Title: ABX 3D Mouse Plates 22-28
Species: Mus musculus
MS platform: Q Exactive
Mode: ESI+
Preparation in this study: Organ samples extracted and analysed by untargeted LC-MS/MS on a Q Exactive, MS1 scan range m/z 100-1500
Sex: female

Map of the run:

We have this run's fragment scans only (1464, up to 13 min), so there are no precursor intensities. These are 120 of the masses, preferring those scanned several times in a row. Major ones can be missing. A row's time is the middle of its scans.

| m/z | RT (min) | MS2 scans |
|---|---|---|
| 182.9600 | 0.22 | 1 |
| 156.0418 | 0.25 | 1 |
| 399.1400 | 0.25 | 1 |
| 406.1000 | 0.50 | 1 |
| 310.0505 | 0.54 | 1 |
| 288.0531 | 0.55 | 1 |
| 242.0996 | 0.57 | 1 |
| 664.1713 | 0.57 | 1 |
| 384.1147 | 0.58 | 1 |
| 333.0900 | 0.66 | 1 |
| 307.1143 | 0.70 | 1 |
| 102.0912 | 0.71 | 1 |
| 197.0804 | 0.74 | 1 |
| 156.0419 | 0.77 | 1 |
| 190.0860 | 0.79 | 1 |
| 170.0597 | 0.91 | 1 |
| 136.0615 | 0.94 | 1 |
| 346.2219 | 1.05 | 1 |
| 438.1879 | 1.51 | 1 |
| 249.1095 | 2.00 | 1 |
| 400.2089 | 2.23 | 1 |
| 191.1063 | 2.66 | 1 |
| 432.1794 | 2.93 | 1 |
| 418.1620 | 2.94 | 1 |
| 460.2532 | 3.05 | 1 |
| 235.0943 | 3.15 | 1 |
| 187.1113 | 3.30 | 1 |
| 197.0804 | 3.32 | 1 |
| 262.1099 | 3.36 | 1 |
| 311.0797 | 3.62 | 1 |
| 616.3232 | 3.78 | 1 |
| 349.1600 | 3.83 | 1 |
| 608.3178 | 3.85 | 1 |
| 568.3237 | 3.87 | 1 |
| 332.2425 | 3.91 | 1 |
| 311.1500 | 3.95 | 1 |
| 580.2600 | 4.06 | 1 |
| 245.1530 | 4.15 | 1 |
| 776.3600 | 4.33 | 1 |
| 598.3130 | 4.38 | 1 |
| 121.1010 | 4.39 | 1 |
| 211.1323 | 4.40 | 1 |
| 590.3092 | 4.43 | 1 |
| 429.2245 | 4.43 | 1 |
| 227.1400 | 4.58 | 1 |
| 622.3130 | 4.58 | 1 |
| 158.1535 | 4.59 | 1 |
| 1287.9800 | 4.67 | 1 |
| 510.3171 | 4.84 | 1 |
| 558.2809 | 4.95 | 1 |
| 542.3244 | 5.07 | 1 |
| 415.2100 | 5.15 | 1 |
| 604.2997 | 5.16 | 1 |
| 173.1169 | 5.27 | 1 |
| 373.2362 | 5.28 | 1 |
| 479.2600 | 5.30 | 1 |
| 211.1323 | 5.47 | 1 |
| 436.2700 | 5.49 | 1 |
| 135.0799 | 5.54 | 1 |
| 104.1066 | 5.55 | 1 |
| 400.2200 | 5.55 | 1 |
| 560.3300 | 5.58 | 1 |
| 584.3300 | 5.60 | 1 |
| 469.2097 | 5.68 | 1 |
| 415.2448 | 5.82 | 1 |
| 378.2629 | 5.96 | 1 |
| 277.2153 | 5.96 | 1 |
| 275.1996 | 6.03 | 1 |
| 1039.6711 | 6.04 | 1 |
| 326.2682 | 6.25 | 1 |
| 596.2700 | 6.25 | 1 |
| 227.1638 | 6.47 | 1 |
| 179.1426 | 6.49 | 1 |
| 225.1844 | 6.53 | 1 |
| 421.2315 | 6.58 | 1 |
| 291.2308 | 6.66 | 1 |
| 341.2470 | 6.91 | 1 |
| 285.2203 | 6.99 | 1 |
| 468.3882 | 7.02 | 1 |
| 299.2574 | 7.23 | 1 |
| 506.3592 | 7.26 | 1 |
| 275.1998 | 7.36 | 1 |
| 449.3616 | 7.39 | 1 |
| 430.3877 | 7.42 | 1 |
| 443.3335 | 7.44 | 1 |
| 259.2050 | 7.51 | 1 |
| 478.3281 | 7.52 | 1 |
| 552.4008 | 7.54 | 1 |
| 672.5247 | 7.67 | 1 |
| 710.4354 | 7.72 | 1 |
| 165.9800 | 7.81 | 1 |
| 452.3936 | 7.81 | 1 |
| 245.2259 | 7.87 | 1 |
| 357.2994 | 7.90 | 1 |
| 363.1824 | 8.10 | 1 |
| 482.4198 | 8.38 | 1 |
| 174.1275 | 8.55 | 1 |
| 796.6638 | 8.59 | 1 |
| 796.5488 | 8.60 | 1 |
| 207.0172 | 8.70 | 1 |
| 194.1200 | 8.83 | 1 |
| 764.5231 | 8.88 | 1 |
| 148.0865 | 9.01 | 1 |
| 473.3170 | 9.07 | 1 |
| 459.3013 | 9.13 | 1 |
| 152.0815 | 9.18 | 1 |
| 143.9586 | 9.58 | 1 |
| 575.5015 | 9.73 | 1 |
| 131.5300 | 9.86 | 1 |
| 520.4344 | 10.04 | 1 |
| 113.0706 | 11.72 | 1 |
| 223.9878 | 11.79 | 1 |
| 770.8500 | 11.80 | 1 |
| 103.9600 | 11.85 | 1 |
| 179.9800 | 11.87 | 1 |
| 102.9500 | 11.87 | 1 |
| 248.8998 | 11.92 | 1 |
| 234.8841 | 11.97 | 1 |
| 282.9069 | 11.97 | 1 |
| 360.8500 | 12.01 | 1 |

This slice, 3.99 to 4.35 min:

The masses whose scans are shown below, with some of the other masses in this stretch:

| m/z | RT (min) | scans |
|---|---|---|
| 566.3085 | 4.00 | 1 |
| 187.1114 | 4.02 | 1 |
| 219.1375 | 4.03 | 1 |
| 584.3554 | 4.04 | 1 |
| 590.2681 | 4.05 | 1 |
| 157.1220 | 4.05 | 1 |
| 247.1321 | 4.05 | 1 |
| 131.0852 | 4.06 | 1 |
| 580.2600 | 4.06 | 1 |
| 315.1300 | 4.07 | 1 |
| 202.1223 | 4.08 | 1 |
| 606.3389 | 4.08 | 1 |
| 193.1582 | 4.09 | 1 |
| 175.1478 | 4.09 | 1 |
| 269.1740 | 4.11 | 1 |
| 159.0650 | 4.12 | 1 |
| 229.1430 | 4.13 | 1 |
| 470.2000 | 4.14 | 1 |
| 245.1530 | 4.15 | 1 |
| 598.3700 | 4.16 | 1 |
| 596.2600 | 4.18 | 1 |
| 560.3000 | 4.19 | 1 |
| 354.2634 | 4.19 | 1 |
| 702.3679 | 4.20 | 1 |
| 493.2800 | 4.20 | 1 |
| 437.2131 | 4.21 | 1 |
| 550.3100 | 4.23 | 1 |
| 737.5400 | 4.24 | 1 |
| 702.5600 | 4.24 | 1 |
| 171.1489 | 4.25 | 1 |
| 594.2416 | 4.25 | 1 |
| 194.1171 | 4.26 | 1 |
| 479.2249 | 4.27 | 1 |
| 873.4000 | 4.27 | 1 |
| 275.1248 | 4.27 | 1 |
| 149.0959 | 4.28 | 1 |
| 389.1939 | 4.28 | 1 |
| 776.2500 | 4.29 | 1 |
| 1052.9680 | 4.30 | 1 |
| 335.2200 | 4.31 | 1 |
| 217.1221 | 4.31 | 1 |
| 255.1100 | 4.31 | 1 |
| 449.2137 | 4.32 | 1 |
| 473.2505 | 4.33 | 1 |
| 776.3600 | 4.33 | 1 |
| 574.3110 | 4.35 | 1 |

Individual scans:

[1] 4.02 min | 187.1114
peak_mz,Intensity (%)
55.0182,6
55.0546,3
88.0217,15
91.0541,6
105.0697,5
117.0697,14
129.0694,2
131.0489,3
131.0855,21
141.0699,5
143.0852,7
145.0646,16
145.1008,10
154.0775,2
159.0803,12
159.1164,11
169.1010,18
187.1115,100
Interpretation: The ion is C13H15O+.
Assigned peaks: 55.0182 = C3H3O+; 55.0546 = C4H7+; 91.0541 = C7H7+ loss of C6H8O; 105.0697 = C8H9+ loss of C5H6O; 117.0697 = C9H9+ loss of C4H6O; 129.0694 = C10H9+ loss of C3H6O; 131.0489 = C9H7O+ loss of C4H8; 131.0855 = C10H11+ loss of C3H4O; 141.0699 = C11H9+ loss of C2H6O; 143.0852 = C11H11+ loss of C2H4O; 145.0646 = C10H9O+ loss of C3H6; 145.1008 = C11H13+ loss of C2H2O; 154.0775 = C12H10+•; 159.0803 = C11H11O+ loss of C2H4; 159.1164 = C12H15+ loss of CO; 169.1010 = C13H13+ loss of H2O; 187.1115 = C13H15O+ precursor

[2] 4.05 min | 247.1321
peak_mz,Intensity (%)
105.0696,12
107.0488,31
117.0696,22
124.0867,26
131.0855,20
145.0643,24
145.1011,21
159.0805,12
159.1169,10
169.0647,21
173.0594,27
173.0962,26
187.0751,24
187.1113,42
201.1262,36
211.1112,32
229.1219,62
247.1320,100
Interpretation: The ion is C15H19O3+.
Assigned peaks: 105.0696 = C8H9+; 107.0488 = C7H7O+; 117.0696 = C9H9+; 131.0855 = C10H11+; 145.0643 = C10H9O+; 145.1011 = C11H13+; 159.0805 = C11H11O+ loss of C4H8O2; 159.1169 = C12H15+ loss of C3H4O3; 169.0647 = C12H9O+; 173.0594 = C11H9O2+ loss of C4H10O; 173.0962 = C12H13O+ loss of C3H6O2; 187.0751 = C12H11O2+ loss of C3H8O; 187.1113 = C13H15O+ loss of C2H4O2; 201.1262 = C14H17O+ loss of CH2O2; 211.1112 = C15H15O+ loss of 2 H2O; 229.1219 = C15H17O2+ loss of H2O; 247.1320 = C15H19O3+ precursor

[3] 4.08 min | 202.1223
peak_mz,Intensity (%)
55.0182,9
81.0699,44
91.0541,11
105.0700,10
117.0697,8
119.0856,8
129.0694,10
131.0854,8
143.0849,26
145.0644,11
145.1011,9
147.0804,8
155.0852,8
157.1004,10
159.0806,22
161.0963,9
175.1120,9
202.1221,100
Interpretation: The ion is C13H16NO+.
Assigned peaks: 55.0182 = C3H3O+; 81.0699 = C6H9+; 91.0541 = C7H7+; 105.0700 = C8H9+ loss of C5H7NO; 117.0697 = C9H9+ loss of C4H7NO; 119.0856 = C9H11+ loss of C4H5NO; 129.0694 = C10H9+ loss of C3H7NO; 131.0854 = C10H11+ loss of C3H5NO; 143.0849 = C11H11+ loss of C2H5NO; 145.0644 = C10H9O+ loss of C3H7N; 145.1011 = C11H13+ loss of C2H3NO; 147.0804 = C10H11O+ loss of C3H5N; 155.0852 = C12H11+ loss of CH5NO; 157.1004 = C12H13+ loss of CH3NO; 159.0806 = C11H11O+ loss of C2H5N; 161.0963 = C11H13O+ loss of C2H3N; 175.1120 = C12H15O+ loss of HCN; 202.1221 = C13H16NO+ precursor

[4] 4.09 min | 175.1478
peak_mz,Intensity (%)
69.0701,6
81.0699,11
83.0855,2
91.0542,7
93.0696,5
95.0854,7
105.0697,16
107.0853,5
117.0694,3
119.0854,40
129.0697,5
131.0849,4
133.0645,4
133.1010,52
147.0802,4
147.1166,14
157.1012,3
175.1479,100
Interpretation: The ion is C13H19+.
Possible structures for C13H20O [M+H-H2O]+ (probability): 0.12 2,5,5-trimethyl-1,3,6,7-tetrahydronaphthalen-2-ol, CC1(O)CC=C2C(=CCCC2(C)C)C1; 0.03 CC1=CC2=CC(O)CC(C)(C)C2CC1 (in silico); 0.85 something else
Assigned peaks: 69.0701 = C5H9+; 81.0699 = C6H9+ loss of C7H10; 91.0542 = C7H7+ loss of C6H12; 93.0696 = C7H9+ loss of C6H10; 95.0854 = C7H11+ loss of C6H8; 105.0697 = C8H9+ loss of C5H10; 107.0853 = C8H11+ loss of C5H8; 117.0694 = C9H9+ loss of C4H10; 119.0854 = C9H11+ loss of C4H8; 131.0849 = C10H11+ loss of C3H8; 133.1010 = C10H13+ loss of C3H6; 147.1166 = C11H15+ loss of C2H4; 175.1479 = C13H19+ precursor

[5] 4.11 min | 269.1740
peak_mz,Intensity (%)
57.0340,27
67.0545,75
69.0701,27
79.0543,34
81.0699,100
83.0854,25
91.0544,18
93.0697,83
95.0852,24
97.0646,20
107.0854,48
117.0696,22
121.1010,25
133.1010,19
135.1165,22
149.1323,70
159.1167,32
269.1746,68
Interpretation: The ion is C15H25O4+.
Assigned peaks: 57.0340 = C3H5O+; 67.0545 = C5H7+; 69.0701 = C5H9+; 79.0543 = C6H7+; 81.0699 = C6H9+; 83.0854 = C6H11+; 91.0544 = C7H7+; 93.0697 = C7H9+; 95.0852 = C7H11+; 97.0646 = C6H9O+; 107.0854 = C8H11+; 117.0696 = C9H9+; 121.1010 = C9H13+; 133.1010 = C10H13+; 135.1165 = C10H15+; 149.1323 = C11H17+; 159.1167 = C12H15+; 269.1746 = C15H25O4+ precursor

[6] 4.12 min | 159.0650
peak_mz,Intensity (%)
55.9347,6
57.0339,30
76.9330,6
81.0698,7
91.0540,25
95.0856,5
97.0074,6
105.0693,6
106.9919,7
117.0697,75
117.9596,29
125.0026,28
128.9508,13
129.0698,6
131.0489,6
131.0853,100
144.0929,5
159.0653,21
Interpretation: Ion formula probably C7H11O4+. A better scan would help confirm this.

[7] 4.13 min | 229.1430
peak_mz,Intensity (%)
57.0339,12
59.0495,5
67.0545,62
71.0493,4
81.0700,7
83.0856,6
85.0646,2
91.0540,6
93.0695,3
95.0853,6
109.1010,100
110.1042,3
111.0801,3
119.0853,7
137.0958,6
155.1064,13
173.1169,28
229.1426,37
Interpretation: Ion C12H21O4+, likely [M+H]+ of C12H20O4; structure open.
Assigned peaks: 57.0339 = C3H5O+; 59.0495 = C3H7O+; 67.0545 = C5H7+; 71.0493 = C4H7O+; 81.0700 = C6H9+; 83.0856 = C6H11+; 91.0540 = C7H7+; 95.0853 = C7H11+; 109.1010 = C8H13+; 119.0853 = C9H11+; 137.0958 = C9H13O+ loss of C3H8O3; 155.1064 = C9H15O2+ loss of C3H6O2; 173.1169 = C9H17O3+ loss of C3H4O; 229.1426 = C12H21O4+ precursor

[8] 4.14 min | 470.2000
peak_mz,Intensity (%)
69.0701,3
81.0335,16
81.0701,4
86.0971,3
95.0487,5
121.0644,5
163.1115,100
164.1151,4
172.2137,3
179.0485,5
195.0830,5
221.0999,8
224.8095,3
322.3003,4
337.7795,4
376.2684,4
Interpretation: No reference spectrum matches. No confident formula. By mass alone: 163.1115 C11H15O+, 81.0335 C5H5O+.

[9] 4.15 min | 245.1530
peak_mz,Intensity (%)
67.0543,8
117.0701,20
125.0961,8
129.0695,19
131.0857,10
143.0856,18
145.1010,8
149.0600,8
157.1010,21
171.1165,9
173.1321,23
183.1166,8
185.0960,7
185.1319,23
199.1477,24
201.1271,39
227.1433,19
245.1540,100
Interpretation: The ion is C16H21O2+.
Assigned peaks: 67.0543 = C5H7+; 117.0701 = C9H9+; 125.0961 = C8H13O+; 129.0695 = C10H9+; 131.0857 = C10H11+; 143.0856 = C11H11+; 145.1010 = C11H13+; 149.0600 = C9H9O2+ loss of C7H12; 157.1010 = C12H13+ loss of C4H8O2; 171.1165 = C13H15+ loss of C3H6O2; 173.1321 = C13H17+ loss of C3H4O2; 183.1166 = C14H15+ loss of C2H6O2; 185.0960 = C13H13O+ loss of C3H8O; 185.1319 = C14H17+ loss of C2H4O2; 199.1477 = C15H19+ loss of CH2O2; 201.1271 = C14H17O+ loss of C2H4O; 227.1433 = C16H19O+ loss of H2O; 245.1540 = C16H21O2+ precursor

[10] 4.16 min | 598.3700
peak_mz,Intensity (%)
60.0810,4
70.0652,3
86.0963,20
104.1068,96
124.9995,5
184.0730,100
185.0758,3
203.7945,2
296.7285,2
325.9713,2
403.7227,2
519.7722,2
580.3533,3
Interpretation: Ion C28H57NO10P+, likely [M+H]+ of C28H56NO10P; structure open.
Assigned peaks: 86.0963 = C5H12N+; 104.1068 = C5H14NO+; 124.9995 = C2H6O4P+; 184.0730 = C5H15NO4P+

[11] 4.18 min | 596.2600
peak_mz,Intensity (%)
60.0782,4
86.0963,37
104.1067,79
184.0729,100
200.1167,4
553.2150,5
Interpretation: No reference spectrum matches. No confident formula. By mass alone: 104.1067 C5H14NO+, 86.0963 C5H12N+. Commonly read as 104.1067 (choline), though other structures fit.

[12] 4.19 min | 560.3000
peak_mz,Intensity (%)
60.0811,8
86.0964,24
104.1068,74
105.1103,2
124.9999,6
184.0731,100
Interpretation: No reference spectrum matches. No confident formula. By mass alone: 104.1068 C5H14NO+, 86.0964 C5H12N+, 60.0811 C3H10N+. Commonly read as 104.1068 (choline), though other structures fit.

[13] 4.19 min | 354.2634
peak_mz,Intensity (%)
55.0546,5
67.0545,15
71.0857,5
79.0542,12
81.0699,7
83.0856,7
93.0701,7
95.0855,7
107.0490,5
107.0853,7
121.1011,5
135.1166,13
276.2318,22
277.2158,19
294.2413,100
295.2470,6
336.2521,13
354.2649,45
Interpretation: The ion is C20H36NO4+.
Assigned peaks: 55.0546 = C4H7+; 67.0545 = C5H7+; 71.0857 = C5H11+; 79.0542 = C6H7+; 81.0699 = C6H9+; 83.0856 = C6H11+; 93.0701 = C7H9+; 95.0855 = C7H11+; 107.0490 = C7H7O+; 107.0853 = C8H11+; 121.1011 = C9H13+; 135.1166 = C10H15+; 276.2318 = C18H30NO+ loss of C2H6O3; 277.2158 = C18H29O2+ loss of C2H7NO2; 294.2413 = C18H32NO2+ loss of C2H4O2; 336.2521 = C20H34NO3+ loss of H2O; 354.2649 = C20H36NO4+ precursor

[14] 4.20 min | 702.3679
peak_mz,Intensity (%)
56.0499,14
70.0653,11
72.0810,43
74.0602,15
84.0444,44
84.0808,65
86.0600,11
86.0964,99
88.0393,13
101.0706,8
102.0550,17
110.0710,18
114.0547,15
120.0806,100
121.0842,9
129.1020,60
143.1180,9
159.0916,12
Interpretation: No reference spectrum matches. No confident formula. By mass alone: 159.0916 C10H11N2+, 143.1180 C7H15N2O+, 129.1020 C6H13N2O+, 120.0806 C8H10N+, 114.0547 C5H8NO2+, 110.0710 C5H8N3+, 102.0550 C4H8NO2+, 101.0706 C4H9N2O+, 88.0393 C3H6NO2+, 86.0964 C5H12N+, 86.0600 C4H8NO+, 84.0808 C5H10N+, 84.0444 C4H6NO+, 74.0602 C3H8NO+, 72.0810 C4H10N+, 70.0653 C4H8N+, 56.0499 C3H6N+. Commonly read as 120.0806 (phenylalanine immonium), 110.0710 (histidine immonium), 84.0808 (lysine or pipecolate immonium), though other structures fit.

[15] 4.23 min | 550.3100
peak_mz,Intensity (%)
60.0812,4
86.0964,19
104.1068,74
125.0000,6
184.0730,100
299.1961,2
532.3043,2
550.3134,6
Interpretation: The ion is C26H49NO9P+.
Assigned peaks: 86.0964 = C5H12N+; 104.1068 = C5H14NO+; 125.0000 = C2H6O4P+; 184.0730 = C5H15NO4P+; 550.3134 = C26H49NO9P+ precursor

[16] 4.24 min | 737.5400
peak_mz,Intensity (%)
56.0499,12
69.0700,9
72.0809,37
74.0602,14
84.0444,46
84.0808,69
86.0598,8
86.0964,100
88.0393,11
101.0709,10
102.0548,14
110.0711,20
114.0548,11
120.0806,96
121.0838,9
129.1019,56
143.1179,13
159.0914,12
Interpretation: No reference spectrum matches. Ranked ion formulas (unconfirmed): C40H73N4O8+, score 0.34. By mass alone: 159.0914 C10H11N2+, 143.1179 C7H15N2O+, 129.1019 C6H13N2O+, 120.0806 C8H10N+, 114.0548 C5H8NO2+, 110.0711 C5H8N3+, 102.0548 C4H8NO2+, 101.0709 C4H9N2O+, 88.0393 C3H6NO2+, 86.0964 C5H12N+, 86.0598 C4H8NO+, 84.0808 C5H10N+, 84.0444 C4H6NO+, 74.0602 C3H8NO+, 72.0809 C4H10N+, 69.0700 C5H9+, 56.0499 C3H6N+. Commonly read as 120.0806 (phenylalanine immonium), 110.0711 (histidine immonium), 84.0808 (lysine or pipecolate immonium), though other structures fit.

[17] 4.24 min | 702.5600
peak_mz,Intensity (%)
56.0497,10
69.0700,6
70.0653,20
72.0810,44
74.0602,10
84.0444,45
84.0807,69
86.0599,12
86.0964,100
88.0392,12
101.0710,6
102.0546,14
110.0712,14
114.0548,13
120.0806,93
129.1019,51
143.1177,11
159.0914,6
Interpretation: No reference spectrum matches. No confident formula. By mass alone: 159.0914 C10H11N2+, 143.1177 C7H15N2O+, 129.1019 C6H13N2O+, 120.0806 C8H10N+, 114.0548 C5H8NO2+, 110.0712 C5H8N3+, 102.0546 C4H8NO2+, 101.0710 C4H9N2O+, 88.0392 C3H6NO2+, 86.0964 C5H12N+, 86.0599 C4H8NO+, 84.0807 C5H10N+, 84.0444 C4H6NO+, 74.0602 C3H8NO+, 72.0810 C4H10N+, 70.0653 C4H8N+, 69.0700 C5H9+, 56.0497 C3H6N+. Commonly read as 120.0806 (phenylalanine immonium), 84.0807 (lysine or pipecolate immonium), 84.0444 (glutamate or glutamine fragment), though other structures fit.

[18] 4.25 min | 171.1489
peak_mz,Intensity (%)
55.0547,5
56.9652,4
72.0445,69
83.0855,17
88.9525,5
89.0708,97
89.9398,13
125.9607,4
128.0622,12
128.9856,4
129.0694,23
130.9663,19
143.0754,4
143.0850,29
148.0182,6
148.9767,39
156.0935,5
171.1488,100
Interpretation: Ion C9H19N2O+, likely [M+H]+ of C9H18N2O; structure open.
Possible structures for C9H18N2O [M+H]+ (probability): 0.45 3-Cyclohexyl-1,1-dimethylurea, CN(C)C(=O)NC1CCCCC1; 0.55 something else
Assigned peaks: 55.0547 = C4H7+; 72.0445 = C3H6NO+ loss of C6H13N; 83.0855 = C6H11+ loss of C3H8N2O; 89.0708 = C3H9N2O+ loss of C6H10; 171.1488 = C9H19N2O+ precursor

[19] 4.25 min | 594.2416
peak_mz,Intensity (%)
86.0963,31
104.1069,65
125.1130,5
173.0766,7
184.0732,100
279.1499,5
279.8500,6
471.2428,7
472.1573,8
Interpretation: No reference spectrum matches. No confident formula. By mass alone: 104.1069 C5H14NO+, 86.0963 C5H12N+. Commonly read as 104.1069 (choline), though other structures fit.

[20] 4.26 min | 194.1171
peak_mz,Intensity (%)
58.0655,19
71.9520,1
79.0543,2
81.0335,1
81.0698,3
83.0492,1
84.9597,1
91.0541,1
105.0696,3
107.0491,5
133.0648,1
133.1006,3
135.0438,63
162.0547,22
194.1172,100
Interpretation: [M]+ of C11H16NO2; best candidate, uncertain: (4-carboxyphenyl)methyl-trimethylazanium, C[N+](C)(C)Cc1ccc(C(=O)O)cc1.
Possible structures for C11H16NO2 [M]+ (probability): 0.54 (4-carboxyphenyl)methyl-trimethylazanium, C[N+](C)(C)Cc1ccc(C(=O)O)cc1; 0.06 (3-carboxyphenyl)methyl-trimethylazanium, C[N+](C)(C)Cc1cccc(C(=O)O)c1; 0.40 something else
Assigned peaks: 58.0655 = C3H8N+; 81.0698 = C6H9+; 105.0696 = C8H9+ loss of C3H7NO2; 107.0491 = C7H7O+ loss of C4H9NO; 133.1006 = C10H13+ loss of CH3NO2; 135.0438 = C8H7O2+ loss of C3H9N; 194.1172 = C11H16NO2+ precursor

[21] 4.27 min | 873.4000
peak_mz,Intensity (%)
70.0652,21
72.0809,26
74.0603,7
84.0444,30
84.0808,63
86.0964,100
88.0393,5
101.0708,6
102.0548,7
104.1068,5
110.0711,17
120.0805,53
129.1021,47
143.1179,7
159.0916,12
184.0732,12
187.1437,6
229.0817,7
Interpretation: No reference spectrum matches. No confident formula. By mass alone: 159.0916 C10H11N2+, 143.1179 C7H15N2O+, 129.1021 C6H13N2O+, 120.0805 C8H10N+, 110.0711 C5H8N3+, 104.1068 C5H14NO+, 102.0548 C4H8NO2+, 101.0708 C4H9N2O+, 88.0393 C3H6NO2+, 86.0964 C5H12N+, 84.0808 C5H10N+, 84.0444 C4H6NO+, 74.0603 C3H8NO+, 72.0809 C4H10N+, 70.0652 C4H8N+. Commonly read as 120.0805 (phenylalanine immonium), 110.0711 (histidine immonium), 84.0808 (lysine or pipecolate immonium), though other structures fit.

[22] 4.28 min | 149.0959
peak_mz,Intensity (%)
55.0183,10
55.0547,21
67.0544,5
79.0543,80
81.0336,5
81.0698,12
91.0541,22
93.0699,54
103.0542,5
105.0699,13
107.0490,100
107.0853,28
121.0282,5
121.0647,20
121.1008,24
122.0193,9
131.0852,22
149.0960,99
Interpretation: The ion is C10H13O+.
Assigned peaks: 55.0183 = C3H3O+ loss of C7H10; 55.0547 = C4H7+ loss of C6H6O; 67.0544 = C5H7+ loss of C5H6O; 79.0543 = C6H7+ loss of C4H6O; 81.0336 = C5H5O+ loss of C5H8; 81.0698 = C6H9+ loss of C4H4O; 91.0541 = C7H7+ loss of C3H6O; 93.0699 = C7H9+ loss of C3H4O; 103.0542 = C8H7+ loss of C2H6O; 105.0699 = C8H9+ loss of C2H4O; 107.0490 = C7H7O+ loss of C3H6; 107.0853 = C8H11+ loss of C2H2O; 121.0647 = C8H9O+ loss of C2H4; 121.1008 = C9H13+ loss of CO; 131.0852 = C10H11+ loss of H2O; 149.0960 = C10H13O+ precursor

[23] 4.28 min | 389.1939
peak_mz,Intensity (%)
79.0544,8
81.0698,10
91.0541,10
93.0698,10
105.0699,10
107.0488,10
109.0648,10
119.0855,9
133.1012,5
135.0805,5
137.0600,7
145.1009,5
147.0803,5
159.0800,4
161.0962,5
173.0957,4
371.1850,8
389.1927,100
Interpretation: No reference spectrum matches. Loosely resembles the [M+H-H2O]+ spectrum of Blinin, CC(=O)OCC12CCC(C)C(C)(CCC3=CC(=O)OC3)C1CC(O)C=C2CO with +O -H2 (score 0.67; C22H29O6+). Ranked ion formulas (unconfirmed): C22H29O6+, score 0.89. Assuming C22H29O6+: assigned ions: 371.1850 C22H27O5+, 173.0957 C12H13O+, 161.0962 C11H13O+, 159.0800 C11H11O+, 147.0803 C10H11O+, 145.1009 C11H13+, 137.0600 C8H9O2+, 135.0805 C9H11O+, 133.1012 C10H13+, 119.0855 C9H11+, 109.0648 C7H9O+, 107.0488 C7H7O+, 105.0699 C8H9+, 93.0698 C7H9+, 91.0541 C7H7+, 81.0698 C6H9+, 79.0544 C6H7+.

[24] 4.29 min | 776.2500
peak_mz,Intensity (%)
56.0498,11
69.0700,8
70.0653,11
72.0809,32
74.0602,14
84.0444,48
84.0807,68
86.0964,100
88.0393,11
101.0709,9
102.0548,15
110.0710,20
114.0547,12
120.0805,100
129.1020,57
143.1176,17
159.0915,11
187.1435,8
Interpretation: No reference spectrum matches. No confident formula. By mass alone: 159.0915 C10H11N2+, 143.1176 C7H15N2O+, 129.1020 C6H13N2O+, 120.0805 C8H10N+, 114.0547 C5H8NO2+, 110.0710 C5H8N3+, 102.0548 C4H8NO2+, 101.0709 C4H9N2O+, 88.0393 C3H6NO2+, 86.0964 C5H12N+, 84.0807 C5H10N+, 84.0444 C4H6NO+, 74.0602 C3H8NO+, 72.0809 C4H10N+, 70.0653 C4H8N+, 69.0700 C5H9+, 56.0498 C3H6N+. Commonly read as 120.0805 (phenylalanine immonium), 110.0710 (histidine immonium), 84.0807 (lysine or pipecolate immonium), though other structures fit.

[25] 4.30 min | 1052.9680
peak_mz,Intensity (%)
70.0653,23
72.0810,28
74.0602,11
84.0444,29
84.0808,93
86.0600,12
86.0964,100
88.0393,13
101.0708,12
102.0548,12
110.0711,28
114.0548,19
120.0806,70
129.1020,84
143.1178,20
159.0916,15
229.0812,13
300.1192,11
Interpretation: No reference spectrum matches. No confident formula. By mass alone: 159.0916 C10H11N2+, 143.1178 C7H15N2O+, 129.1020 C6H13N2O+, 120.0806 C8H10N+, 114.0548 C5H8NO2+, 110.0711 C5H8N3+, 102.0548 C4H8NO2+, 101.0708 C4H9N2O+, 88.0393 C3H6NO2+, 86.0964 C5H12N+, 86.0600 C4H8NO+, 84.0808 C5H10N+, 84.0444 C4H6NO+, 74.0602 C3H8NO+, 72.0810 C4H10N+, 70.0653 C4H8N+. Commonly read as 120.0806 (phenylalanine immonium), 110.0711 (histidine immonium), 86.0964 (leucine or isoleucine immonium), though other structures fit.

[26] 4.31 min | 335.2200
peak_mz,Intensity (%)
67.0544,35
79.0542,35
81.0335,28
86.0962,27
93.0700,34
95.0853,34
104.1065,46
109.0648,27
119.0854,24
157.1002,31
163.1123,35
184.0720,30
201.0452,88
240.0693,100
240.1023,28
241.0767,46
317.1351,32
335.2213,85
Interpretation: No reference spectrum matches. No confident formula. By mass alone: 119.0854 C9H11+, 109.0648 C7H9O+, 104.1065 C5H14NO+, 95.0853 C7H11+, 93.0700 C7H9+, 86.0962 C5H12N+, 81.0335 C5H5O+, 79.0542 C6H7+, 67.0544 C5H7+. Commonly read as 104.1065 (choline), though other structures fit.

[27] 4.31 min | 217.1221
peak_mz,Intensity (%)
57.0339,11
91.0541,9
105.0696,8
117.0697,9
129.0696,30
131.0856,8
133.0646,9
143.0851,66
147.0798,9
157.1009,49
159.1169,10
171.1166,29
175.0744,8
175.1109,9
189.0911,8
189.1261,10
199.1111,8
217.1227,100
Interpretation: The ion is C14H17O2+.
Assigned peaks: 57.0339 = C3H5O+; 91.0541 = C7H7+; 105.0696 = C8H9+; 117.0697 = C9H9+; 129.0696 = C10H9+ loss of C4H8O2; 131.0856 = C10H11+ loss of C4H6O2; 133.0646 = C9H9O+ loss of C5H8O; 143.0851 = C11H11+ loss of C3H6O2; 147.0798 = C10H11O+ loss of C4H6O; 157.1009 = C12H13+ loss of C2H4O2; 159.1169 = C12H15+ loss of C2H2O2; 171.1166 = C13H15+ loss of CH2O2; 175.0744 = C11H11O2+ loss of C3H6; 175.1109 = C12H15O+ loss of C2H2O; 189.0911 = C12H13O2+ loss of C2H4; 189.1261 = C13H17O+ loss of CO; 199.1111 = C14H15O+ loss of H2O; 217.1227 = C14H17O2+ precursor

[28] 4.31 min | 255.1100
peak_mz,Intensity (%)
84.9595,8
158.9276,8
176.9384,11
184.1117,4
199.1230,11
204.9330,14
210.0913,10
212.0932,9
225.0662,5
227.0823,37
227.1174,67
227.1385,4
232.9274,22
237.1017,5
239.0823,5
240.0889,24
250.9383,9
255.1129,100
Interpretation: Ion formula probably C15H15N2O2+.
Assigned peaks: 184.1117 = C13H14N+ loss of C2HNO2; 199.1230 = C13H15N2+ loss of C2O2; 210.0913 = C14H12NO+ loss of CH3NO; 212.0932 = C13H12N2O+•; 225.0662 = C13H9N2O2+ loss of C2H6; 227.1174 = C14H15N2O+ loss of CO; 237.1017 = C15H13N2O+ loss of H2O; 240.0889 = C14H12N2O2+•; 255.1129 = C15H15N2O2+ precursor

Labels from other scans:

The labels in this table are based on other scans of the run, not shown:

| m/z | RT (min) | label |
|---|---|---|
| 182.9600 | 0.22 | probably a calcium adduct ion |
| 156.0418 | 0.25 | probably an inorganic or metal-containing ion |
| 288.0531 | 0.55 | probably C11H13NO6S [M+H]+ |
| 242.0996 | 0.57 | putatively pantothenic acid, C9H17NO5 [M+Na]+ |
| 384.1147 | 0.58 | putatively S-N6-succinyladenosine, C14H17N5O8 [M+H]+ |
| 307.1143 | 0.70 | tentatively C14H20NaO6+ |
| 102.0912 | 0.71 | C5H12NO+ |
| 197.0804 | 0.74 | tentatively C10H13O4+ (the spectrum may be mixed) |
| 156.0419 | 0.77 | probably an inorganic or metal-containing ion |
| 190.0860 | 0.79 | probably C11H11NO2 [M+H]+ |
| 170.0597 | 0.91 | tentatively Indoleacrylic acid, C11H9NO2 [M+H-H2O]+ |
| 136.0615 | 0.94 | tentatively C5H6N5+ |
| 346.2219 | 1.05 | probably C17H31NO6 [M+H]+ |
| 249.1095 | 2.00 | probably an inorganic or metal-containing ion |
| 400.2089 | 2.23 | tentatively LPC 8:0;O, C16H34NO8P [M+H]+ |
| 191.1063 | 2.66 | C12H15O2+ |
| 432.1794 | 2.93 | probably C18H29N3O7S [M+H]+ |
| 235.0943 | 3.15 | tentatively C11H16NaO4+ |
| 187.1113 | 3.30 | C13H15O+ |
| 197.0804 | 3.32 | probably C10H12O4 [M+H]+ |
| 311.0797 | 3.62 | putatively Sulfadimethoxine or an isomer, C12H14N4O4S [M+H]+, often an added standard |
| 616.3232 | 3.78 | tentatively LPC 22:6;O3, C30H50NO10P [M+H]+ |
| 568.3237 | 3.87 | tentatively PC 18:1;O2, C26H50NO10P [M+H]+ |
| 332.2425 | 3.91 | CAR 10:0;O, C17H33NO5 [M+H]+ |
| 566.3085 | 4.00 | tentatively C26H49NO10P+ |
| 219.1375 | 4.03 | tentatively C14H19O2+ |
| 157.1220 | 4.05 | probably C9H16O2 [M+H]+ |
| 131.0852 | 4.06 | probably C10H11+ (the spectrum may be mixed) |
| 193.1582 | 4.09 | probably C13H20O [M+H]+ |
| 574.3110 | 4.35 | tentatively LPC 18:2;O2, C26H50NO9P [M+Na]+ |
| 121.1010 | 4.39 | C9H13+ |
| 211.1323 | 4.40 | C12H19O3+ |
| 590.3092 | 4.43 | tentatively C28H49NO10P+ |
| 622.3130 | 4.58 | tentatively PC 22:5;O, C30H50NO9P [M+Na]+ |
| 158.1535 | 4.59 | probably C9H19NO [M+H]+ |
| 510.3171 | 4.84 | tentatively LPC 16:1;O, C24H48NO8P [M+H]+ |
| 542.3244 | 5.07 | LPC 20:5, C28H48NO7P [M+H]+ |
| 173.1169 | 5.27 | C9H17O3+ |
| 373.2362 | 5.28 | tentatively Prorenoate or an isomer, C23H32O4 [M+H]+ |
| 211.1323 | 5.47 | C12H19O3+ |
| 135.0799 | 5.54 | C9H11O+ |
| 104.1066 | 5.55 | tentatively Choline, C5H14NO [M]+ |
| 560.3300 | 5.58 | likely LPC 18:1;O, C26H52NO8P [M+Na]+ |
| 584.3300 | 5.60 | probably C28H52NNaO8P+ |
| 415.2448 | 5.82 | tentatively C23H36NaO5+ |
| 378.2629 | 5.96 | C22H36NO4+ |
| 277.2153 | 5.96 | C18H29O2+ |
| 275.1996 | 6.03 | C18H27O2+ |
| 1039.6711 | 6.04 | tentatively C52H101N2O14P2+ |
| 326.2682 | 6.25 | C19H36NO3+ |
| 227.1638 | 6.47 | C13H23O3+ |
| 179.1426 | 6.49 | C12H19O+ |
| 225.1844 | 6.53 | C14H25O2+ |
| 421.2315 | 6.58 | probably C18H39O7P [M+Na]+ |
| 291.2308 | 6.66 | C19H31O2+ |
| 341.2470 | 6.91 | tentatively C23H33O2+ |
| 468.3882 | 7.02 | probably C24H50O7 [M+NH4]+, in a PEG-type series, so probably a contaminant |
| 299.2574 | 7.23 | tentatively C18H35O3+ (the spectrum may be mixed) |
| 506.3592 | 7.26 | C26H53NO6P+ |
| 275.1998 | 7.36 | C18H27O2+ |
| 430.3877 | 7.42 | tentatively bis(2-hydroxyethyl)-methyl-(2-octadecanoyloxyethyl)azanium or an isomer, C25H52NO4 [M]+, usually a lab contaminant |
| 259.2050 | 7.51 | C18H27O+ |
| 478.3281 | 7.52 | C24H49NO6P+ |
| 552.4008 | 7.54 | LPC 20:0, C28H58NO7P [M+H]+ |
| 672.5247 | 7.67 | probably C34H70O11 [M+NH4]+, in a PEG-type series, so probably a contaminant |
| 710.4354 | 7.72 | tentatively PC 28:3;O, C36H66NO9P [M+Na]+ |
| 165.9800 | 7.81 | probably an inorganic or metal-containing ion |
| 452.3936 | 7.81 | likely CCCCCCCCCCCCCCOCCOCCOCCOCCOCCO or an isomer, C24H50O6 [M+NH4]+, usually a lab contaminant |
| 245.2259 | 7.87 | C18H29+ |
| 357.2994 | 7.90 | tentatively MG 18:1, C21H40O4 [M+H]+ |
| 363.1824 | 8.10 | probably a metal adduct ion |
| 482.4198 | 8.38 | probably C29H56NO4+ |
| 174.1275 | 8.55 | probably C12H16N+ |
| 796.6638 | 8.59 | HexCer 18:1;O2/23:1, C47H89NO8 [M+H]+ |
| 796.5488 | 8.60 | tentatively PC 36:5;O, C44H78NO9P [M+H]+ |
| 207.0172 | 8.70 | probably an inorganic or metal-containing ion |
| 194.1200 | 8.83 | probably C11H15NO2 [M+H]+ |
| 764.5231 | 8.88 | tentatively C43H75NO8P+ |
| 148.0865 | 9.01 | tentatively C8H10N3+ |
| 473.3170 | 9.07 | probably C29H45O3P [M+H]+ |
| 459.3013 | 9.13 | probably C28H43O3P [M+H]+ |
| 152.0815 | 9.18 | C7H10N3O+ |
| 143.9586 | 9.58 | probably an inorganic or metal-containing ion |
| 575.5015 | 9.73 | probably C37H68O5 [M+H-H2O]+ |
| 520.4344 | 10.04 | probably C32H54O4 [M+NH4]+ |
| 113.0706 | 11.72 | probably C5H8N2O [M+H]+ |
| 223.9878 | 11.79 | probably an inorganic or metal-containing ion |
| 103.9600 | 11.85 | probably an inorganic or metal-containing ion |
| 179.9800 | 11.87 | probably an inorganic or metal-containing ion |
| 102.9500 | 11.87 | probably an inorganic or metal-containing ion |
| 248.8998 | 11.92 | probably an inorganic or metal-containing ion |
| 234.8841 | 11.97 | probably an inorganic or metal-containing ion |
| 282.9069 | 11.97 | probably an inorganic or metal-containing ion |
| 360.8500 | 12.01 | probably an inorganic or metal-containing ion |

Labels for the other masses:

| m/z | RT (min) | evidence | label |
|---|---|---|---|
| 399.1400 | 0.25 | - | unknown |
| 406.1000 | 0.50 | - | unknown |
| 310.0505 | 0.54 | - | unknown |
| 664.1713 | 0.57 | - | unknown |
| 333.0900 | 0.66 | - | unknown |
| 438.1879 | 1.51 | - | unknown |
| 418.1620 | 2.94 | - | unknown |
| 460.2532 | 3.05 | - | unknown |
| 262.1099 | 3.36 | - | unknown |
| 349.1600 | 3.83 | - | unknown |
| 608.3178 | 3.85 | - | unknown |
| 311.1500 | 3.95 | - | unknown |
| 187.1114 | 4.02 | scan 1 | C13H15O+ |
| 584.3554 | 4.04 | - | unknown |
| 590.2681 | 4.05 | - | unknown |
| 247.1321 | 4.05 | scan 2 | C15H19O3+ |
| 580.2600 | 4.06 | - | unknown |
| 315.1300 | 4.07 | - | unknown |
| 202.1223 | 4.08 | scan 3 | C13H16NO+ |
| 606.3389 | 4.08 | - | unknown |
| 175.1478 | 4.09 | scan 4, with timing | probably [M+H-H2O]+ of the molecule that gives 193.1582 (C13H20O) |
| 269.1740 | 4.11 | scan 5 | C15H25O4+ |
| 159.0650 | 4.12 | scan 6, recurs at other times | tentatively C7H11O4+ (perhaps background, or a peak's tail) |
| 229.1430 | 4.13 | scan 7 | probably C12H20O4 [M+H]+ |
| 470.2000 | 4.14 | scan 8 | unknown |
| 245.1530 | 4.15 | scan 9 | C16H21O2+ |
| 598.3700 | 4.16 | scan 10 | probably C28H56NO10P [M+H]+ |
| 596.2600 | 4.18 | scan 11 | unknown |
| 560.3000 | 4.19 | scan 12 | unknown |
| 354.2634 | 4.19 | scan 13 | C20H36NO4+ |
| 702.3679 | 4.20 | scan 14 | unknown |
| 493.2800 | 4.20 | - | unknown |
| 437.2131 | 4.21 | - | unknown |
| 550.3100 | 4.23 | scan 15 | C26H49NO9P+ |
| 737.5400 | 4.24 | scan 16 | unknown |
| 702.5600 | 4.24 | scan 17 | unknown |
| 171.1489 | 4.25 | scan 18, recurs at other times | probably C9H18N2O [M+H]+ (perhaps background, or a peak's tail) |
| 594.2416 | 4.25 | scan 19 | unknown |
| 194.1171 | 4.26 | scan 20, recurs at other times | tentatively (4-carboxyphenyl)methyl-trimethylazanium, C11H16NO2 [M]+, usually a lab contaminant (perhaps background, or a peak's tail) |
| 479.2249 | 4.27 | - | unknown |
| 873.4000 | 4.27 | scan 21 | unknown |
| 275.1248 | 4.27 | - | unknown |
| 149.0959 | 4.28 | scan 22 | C10H13O+ |
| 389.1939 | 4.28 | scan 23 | unknown |
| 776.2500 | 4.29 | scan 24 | unknown |
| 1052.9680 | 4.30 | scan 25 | unknown |
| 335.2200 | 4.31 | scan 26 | unknown |
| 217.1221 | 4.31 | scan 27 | C14H17O2+ |
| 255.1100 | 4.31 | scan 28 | tentatively C15H15N2O2+ |
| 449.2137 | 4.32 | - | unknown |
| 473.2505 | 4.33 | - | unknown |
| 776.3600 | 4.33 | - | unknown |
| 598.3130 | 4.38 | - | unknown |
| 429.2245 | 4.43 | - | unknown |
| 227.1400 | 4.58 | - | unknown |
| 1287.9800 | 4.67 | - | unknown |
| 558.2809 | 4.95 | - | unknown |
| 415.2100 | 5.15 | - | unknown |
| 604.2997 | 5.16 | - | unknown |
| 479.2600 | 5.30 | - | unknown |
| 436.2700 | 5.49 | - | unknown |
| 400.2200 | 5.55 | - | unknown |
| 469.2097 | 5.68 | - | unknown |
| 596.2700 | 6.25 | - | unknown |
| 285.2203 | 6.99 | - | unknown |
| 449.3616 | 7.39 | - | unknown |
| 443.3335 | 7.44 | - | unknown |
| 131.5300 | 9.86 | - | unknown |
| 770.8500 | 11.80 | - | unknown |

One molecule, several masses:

- At 4.09 min, 2 masses probably come from one molecule, C13H20O: 193.1582 [M+H]+ and 175.1478 [M+H-H2O]+.